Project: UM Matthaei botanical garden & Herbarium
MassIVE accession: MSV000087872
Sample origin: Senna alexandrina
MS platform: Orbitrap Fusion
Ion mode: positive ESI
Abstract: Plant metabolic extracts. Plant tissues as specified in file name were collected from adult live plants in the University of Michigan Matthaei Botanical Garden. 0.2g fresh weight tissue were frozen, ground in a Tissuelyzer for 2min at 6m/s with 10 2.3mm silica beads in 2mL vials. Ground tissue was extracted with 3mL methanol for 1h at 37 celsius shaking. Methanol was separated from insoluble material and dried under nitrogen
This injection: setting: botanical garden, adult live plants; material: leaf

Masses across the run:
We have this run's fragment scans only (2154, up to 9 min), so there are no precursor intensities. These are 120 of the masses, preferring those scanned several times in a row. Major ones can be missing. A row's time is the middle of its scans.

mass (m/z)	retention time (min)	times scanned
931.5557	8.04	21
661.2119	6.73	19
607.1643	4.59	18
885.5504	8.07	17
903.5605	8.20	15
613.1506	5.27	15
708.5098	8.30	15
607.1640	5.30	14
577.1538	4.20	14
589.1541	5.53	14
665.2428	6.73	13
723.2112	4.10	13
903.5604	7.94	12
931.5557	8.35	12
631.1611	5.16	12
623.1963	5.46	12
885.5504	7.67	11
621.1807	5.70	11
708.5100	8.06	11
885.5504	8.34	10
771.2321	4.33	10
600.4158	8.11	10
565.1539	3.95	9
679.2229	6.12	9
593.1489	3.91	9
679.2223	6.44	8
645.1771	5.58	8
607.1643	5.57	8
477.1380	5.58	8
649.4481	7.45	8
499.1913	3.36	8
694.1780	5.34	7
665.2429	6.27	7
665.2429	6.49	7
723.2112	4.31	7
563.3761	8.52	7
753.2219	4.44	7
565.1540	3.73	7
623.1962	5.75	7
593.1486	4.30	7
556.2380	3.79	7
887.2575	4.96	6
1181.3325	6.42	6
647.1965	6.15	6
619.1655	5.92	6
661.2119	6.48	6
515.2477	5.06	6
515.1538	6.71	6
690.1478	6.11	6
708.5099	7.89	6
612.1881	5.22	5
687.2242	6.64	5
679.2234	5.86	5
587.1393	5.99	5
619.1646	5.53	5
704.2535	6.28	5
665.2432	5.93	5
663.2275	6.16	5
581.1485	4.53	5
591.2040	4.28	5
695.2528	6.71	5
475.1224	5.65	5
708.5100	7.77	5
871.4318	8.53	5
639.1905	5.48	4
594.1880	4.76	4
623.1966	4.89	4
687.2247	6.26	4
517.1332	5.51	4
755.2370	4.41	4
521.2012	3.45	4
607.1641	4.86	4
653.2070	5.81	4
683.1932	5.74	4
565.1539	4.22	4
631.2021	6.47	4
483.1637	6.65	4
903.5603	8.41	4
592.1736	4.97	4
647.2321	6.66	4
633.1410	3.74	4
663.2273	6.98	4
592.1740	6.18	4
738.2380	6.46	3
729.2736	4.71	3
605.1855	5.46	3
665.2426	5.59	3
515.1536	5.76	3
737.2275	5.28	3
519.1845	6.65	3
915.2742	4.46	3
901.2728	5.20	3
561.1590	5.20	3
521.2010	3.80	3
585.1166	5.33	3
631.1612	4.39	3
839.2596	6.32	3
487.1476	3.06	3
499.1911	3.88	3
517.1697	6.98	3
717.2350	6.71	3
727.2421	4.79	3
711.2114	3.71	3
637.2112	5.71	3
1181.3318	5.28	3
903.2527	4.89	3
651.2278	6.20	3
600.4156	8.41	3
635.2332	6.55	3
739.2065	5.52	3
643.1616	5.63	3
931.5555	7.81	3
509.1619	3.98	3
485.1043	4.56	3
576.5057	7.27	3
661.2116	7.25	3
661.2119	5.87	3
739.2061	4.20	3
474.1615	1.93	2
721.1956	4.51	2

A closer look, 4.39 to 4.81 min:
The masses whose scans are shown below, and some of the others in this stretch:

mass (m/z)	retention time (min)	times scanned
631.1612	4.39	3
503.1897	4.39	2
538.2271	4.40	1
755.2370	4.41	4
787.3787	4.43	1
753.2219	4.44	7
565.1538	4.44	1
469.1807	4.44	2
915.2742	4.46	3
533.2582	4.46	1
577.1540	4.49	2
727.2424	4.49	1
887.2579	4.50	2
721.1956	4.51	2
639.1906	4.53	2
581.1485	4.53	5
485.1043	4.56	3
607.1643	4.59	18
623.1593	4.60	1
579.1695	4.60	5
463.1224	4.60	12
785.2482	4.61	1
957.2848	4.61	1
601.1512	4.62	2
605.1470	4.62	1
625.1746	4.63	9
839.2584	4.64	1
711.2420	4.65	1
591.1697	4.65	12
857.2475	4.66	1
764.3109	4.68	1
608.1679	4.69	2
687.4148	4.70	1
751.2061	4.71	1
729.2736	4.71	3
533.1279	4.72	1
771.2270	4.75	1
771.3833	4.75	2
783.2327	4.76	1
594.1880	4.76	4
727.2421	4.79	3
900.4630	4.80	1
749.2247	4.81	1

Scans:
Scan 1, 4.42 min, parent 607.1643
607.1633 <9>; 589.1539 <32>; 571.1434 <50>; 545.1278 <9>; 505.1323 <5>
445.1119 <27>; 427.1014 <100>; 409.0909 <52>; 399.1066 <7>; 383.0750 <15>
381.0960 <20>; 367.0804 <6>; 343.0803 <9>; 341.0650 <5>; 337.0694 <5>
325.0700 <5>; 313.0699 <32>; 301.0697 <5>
Mass differences fit H2O to 589.1539, 2 H2O to 571.1434, C6H10O5 to 445.1119, C6H12O6 to 427.1014. Likely formula C28H30O15 ([M+H]+, ion C28H31O15+). Class: Flavonoids.

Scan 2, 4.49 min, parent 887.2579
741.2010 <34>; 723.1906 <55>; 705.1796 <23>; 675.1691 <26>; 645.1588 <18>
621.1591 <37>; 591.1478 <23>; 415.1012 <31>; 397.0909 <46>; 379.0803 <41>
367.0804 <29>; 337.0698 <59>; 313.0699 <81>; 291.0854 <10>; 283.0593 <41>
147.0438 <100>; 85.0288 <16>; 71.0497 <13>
Mass differences fit C6H10O4 to 741.2010. Likely formula C42H46O21 ([M+H]+, ion C42H47O21+).

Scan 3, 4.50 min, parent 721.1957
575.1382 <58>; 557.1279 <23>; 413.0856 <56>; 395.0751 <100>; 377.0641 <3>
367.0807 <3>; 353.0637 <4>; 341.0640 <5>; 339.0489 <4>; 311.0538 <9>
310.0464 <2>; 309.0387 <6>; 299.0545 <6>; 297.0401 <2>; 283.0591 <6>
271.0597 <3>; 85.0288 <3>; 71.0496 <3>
Mass differences fit C6H10O4 to 575.1382. Tentative composition C33H37O18+.

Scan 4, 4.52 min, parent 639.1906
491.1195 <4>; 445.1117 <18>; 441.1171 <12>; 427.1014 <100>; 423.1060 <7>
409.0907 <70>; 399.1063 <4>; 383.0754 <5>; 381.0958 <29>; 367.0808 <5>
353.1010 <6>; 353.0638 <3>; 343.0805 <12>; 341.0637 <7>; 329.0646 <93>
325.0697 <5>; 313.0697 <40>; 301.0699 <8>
Likely formula C29H34O16 ([M+H]+, ion C29H35O16+).

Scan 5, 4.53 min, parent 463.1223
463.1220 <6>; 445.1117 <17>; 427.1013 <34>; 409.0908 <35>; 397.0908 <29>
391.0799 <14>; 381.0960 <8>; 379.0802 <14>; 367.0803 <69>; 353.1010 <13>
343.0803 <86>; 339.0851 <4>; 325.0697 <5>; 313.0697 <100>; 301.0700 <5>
The ion is C22H23O11+. May be an in-source fragment.

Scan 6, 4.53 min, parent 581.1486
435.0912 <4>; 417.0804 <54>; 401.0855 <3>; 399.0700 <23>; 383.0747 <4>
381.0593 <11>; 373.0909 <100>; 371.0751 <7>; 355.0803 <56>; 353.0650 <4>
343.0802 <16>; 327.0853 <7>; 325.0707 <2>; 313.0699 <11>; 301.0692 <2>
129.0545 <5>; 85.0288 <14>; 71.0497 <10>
Tentative composition C26H29O15+.

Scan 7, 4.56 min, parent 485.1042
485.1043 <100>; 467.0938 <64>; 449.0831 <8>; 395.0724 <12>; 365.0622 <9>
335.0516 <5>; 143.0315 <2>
Mass differences fit H2O to 467.0938, 2 H2O to 449.0831. [M+Na]+ of C22H22O11; probably Isoscoparin, COc1cc(-c2cc(=O)c3c(O)c(C4OC(CO)C(O)C(O)C4O)c(O)cc3o2)ccc1O or a near isomer.
Structure candidates for C22H22O11 [M+Na]+, most likely first:
Isoscoparin, COc1cc(-c2cc(=O)c3c(O)c(C4OC(CO)C(O)C(O)C4O)c(O)cc3o2)ccc1O, p=9%
Swertiajaponin, COc1cc2oc(-c3ccc(O)c(O)c3)cc(=O)c2c(O)c1C1OC(CO)C(O)C(O)C1O, p=4%
none of these, p=87%

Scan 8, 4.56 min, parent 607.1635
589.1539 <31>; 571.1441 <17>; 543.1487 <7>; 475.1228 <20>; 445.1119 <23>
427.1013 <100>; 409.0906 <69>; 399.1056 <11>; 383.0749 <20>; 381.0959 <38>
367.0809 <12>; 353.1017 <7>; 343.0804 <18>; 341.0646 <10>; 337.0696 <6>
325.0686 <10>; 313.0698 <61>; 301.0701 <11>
Mass differences fit H2O to 589.1539, C5H8O4 to 475.1228, C6H10O5 to 445.1119, C6H12O6 to 427.1013. Likely formula C28H30O15 ([M+H]+, ion C28H31O15+). Class: Flavonoids.

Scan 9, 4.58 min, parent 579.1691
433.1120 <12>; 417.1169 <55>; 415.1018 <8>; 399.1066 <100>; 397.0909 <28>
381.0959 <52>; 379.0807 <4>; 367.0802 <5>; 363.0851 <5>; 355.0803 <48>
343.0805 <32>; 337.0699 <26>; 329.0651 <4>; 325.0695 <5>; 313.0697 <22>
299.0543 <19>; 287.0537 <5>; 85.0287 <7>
Mass differences fit C6H10O4 to 433.1120, C6H10O5 to 417.1169, C6H12O6 to 399.1066. [M+H]+ of C27H30O14; a weak lead is Farobin a, CC1OC(c2c(OC3OC(CO)C(O)C(O)C3O)cc3oc(-c4ccc(O)c(O)c4)cc(=O)c3c2O)CC(O)C1O or something close to it.

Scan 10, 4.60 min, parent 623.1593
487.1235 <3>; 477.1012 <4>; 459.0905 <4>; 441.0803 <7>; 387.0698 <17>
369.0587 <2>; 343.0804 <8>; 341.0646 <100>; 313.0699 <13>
Tentative composition C28H31O16+.

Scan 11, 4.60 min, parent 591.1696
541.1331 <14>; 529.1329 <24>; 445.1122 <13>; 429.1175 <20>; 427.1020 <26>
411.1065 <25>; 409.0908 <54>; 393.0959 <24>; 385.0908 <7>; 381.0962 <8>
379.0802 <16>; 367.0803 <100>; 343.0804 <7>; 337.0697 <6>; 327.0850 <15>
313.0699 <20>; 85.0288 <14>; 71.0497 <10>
Mass differences fit C6H10O4 to 445.1122, C6H10O5 to 429.1175, C6H12O6 to 411.1065. Likely formula C28H30O14 ([M+H]+, ion C28H31O14+). Class: Flavonoids.

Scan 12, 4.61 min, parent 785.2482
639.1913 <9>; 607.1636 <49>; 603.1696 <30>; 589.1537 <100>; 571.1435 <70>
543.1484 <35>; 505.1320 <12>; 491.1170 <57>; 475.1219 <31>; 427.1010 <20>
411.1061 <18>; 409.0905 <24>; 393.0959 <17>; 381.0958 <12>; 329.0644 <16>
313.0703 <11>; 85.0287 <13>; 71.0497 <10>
By mass alone: 85.0287 C4H5O2+, 71.0497 C4H7O+.

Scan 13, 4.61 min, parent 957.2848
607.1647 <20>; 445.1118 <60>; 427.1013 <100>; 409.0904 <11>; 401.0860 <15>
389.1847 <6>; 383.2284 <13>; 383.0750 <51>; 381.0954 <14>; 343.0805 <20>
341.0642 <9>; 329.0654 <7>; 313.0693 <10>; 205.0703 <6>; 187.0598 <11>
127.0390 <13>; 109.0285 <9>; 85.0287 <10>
By mass alone: 127.0390 C6H7O3+, 109.0285 C6H5O2+, 85.0287 C4H5O2+.

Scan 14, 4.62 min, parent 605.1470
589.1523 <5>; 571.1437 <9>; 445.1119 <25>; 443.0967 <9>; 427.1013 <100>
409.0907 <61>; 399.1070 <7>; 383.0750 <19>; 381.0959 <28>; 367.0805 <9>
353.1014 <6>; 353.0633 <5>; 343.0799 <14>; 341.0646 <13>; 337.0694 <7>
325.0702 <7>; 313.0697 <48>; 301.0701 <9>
Likely formula C26H30O15 ([M+Na]+, ion C26H30NaO15+).

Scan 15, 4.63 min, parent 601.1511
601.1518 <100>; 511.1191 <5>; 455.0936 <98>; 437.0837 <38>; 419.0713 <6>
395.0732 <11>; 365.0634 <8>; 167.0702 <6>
Comes out with scan 9, and together they fit one molecule, C27H30O14, as [M+H]+ there and [M+Na]+ here. Without that clue: Level 3: C27H30O14 | [M+Na]+ | isovitexin 2''-O-rhamnoside or isomer | CC1OC(OC2C(c3c(O)cc4oc(-c5ccc(O)cc5)cc(=O)c4c3O)OC(CO)C(O)C2O)C(O)C(O)C1O Could also be Vitexin-2''-O-rhamnoside (CC1OC(OC2C(c3c(O)cc(O)c4c(=O)cc(-c5ccc(O)cc5)oc34)OC(CO)C(O)C2O)C(O)C(O)C1O).

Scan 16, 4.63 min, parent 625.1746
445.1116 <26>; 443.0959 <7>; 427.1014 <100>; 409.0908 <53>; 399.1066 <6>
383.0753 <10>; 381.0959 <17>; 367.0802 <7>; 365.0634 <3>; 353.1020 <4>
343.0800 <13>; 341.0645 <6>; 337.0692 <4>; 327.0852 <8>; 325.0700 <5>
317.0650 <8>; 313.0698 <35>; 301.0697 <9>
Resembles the [M+H]+ spectrum of Anomaloflavone (COc1ccc(-c2cc(=O)c3c(O)c(C4OC(CO)C(O)C(OC5OC(CO)C(O)C(O)C5O)C4O)c(O)cc3o2)cc1, m/z 609.1814); the precursor differs by +O. Formula C28H32O16, [M+H]+. The link is tentative.

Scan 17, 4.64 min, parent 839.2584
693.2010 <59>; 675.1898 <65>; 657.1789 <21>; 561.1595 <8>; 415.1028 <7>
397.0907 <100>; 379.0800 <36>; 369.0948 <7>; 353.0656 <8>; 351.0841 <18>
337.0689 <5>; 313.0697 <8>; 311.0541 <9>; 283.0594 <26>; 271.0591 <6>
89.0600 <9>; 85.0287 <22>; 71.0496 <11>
Mass differences fit C6H10O4 to 693.2010. By mass alone: 89.0600 C4H9O2+, 85.0287 C4H5O2+, 71.0496 C4H7O+.

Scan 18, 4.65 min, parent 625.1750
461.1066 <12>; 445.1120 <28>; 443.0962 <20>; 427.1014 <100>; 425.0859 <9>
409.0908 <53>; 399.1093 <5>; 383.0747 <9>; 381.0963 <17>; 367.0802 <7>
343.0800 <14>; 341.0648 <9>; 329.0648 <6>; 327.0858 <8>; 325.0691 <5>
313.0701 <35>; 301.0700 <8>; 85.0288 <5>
The ion is C28H33O16+. Class: Flavonoids.

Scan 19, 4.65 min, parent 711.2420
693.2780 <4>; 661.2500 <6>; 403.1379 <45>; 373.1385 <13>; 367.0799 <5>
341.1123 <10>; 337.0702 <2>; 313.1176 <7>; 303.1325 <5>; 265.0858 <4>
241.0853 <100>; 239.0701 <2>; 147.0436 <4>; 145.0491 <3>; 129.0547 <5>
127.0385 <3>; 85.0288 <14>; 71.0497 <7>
By mass alone: 85.0288 C4H5O2+, 71.0497 C4H7O+.

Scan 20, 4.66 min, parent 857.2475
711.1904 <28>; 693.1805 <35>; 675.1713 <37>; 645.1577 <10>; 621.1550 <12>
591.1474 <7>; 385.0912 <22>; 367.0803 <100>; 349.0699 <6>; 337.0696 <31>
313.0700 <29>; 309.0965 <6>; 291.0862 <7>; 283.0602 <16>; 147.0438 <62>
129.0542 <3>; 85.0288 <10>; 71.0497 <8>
Mass differences fit C6H10O4 to 711.1904. Tentative composition C41H45O20+.

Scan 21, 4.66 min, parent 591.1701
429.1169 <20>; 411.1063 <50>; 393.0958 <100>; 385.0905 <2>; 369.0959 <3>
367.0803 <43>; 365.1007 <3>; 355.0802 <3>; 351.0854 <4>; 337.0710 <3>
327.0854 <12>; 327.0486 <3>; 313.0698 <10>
The ion is C28H31O14+.

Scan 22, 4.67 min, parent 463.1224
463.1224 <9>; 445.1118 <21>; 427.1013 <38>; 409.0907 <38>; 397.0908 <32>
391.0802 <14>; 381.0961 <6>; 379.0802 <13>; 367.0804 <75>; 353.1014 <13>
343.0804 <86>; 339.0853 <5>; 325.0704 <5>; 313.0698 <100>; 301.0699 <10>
The ion is C22H23O11+. May be an in-source fragment.

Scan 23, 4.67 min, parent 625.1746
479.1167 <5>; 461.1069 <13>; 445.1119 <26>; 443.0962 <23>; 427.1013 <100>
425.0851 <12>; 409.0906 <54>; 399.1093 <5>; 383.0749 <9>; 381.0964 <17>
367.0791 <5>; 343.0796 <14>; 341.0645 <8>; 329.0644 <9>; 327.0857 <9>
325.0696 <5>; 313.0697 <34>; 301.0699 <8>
The ion is C28H33O16+. Class: Flavonoids.

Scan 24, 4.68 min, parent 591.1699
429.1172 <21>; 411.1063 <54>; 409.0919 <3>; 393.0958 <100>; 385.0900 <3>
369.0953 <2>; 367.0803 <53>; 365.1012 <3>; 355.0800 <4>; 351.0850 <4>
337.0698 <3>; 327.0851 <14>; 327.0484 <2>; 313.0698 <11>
The ion is C28H31O14+. Class: Flavonoids.

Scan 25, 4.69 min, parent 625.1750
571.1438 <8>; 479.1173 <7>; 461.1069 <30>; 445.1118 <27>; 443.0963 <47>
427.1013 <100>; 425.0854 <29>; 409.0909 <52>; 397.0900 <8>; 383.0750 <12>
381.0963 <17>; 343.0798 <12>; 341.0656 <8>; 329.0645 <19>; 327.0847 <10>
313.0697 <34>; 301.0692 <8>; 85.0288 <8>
The ion is C28H33O16+.

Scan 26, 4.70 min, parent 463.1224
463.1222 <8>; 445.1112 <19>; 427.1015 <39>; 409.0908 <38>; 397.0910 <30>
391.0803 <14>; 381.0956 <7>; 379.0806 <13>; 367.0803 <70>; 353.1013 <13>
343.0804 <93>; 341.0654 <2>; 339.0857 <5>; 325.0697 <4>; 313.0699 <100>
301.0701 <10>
The ion is C22H23O11+. May be an in-source fragment.

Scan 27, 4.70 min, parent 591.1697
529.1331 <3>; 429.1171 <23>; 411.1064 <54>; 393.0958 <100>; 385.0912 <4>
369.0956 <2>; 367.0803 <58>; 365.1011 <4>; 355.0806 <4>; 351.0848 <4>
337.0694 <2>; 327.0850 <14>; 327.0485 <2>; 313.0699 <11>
The ion is C28H31O14+.

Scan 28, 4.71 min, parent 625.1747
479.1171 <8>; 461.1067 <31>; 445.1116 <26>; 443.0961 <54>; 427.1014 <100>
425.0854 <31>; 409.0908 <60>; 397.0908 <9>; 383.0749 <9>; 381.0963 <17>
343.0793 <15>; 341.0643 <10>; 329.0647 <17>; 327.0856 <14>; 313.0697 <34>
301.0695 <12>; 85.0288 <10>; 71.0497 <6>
The ion is C28H33O16+. Class: Flavonoids.

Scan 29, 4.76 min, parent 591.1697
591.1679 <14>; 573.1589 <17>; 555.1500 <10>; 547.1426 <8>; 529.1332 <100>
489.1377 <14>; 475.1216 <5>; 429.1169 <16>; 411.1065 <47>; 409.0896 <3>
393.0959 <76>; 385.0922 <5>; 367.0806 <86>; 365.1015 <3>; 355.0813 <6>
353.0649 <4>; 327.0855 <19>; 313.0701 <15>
The ion is C28H31O14+.

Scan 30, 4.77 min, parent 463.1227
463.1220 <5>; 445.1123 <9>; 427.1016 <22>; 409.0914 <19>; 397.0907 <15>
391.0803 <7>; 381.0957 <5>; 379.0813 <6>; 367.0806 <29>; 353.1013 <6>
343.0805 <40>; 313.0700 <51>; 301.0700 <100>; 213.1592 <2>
The ion is C22H23O11+.

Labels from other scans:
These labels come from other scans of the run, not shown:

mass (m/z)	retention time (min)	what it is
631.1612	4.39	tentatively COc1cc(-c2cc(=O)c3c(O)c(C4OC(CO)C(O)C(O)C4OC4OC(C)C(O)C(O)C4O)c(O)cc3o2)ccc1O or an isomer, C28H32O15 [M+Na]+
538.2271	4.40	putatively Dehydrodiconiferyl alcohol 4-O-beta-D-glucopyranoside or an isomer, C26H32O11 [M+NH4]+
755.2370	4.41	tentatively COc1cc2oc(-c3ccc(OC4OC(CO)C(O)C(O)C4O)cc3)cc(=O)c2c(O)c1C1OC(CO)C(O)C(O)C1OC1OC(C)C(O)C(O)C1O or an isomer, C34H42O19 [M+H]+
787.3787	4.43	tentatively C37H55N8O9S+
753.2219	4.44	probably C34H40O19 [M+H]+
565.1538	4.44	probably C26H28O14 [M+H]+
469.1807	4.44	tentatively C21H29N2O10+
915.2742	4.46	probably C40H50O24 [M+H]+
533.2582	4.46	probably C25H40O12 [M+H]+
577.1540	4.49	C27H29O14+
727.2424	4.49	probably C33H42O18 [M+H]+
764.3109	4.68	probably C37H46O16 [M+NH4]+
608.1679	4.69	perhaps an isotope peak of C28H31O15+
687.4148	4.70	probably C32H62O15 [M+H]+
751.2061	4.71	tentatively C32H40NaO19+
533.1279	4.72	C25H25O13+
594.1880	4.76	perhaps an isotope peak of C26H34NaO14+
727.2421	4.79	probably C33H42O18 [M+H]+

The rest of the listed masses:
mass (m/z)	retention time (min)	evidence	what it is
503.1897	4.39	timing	probably [M+H-H2O]+ of the molecule that gives 538.2271 (C26H32O11)
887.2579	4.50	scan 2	probably C42H46O21 [M+H]+
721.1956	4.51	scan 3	tentatively C33H37O18+
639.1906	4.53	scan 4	probably C29H34O16 [M+H]+
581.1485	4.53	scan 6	tentatively C26H29O15+
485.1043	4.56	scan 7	likely Isoscoparin or an isomer, C22H22O11 [M+Na]+
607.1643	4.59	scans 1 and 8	probably C28H30O15 [M+H]+
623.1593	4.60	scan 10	tentatively C28H31O16+
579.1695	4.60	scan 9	tentatively Farobin a or an isomer, C27H30O14 [M+H]+
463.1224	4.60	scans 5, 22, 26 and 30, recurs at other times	C22H23O11+ (perhaps background, or a peak's tail)
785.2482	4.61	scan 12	not assigned
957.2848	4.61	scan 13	not assigned
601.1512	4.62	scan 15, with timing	tentatively isovitexin 2''-O-rhamnoside or an isomer, C27H30O14 [M+Na]+, though it may just be [M+Na]+ of the molecule that gives 579.1695 (tentatively Farobin a or an isomer)
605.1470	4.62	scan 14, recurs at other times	probably C26H30O15 [M+Na]+ (perhaps background, or a peak's tail)
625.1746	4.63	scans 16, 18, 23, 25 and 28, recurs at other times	probably C28H32O16 [M+H]+ (perhaps background, or a peak's tail)
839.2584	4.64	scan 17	not assigned
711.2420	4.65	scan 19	not assigned
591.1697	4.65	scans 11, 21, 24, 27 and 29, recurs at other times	probably C28H30O14 [M+H]+ (perhaps background, or a peak's tail)
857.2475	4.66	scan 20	tentatively C41H45O20+
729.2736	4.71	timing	probably [M+H-H2O]+ of the molecule that gives 764.3109 (C37H46O16)
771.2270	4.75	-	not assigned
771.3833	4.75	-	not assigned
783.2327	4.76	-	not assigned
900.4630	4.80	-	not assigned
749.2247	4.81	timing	probably [M+Na]+ of the molecule that gives 727.2421 (C33H42O18)

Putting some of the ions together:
- At 4.40 min, 2 masses probably come from one molecule, putatively Dehydrodiconiferyl alcohol 4-O-beta-D-glucopyranoside or an isomer (C26H32O11): 538.2271 [M+NH4]+ and 503.1897 [M+H-H2O]+.
- At 4.68 min, 2 masses probably come from one molecule, C37H46O16: 764.3109 [M+NH4]+ and 729.2736 [M+H-H2O]+.
- At 4.79 min, 2 masses probably come from one molecule, C33H42O18: 727.2421 [M+H]+ and 749.2247 [M+Na]+.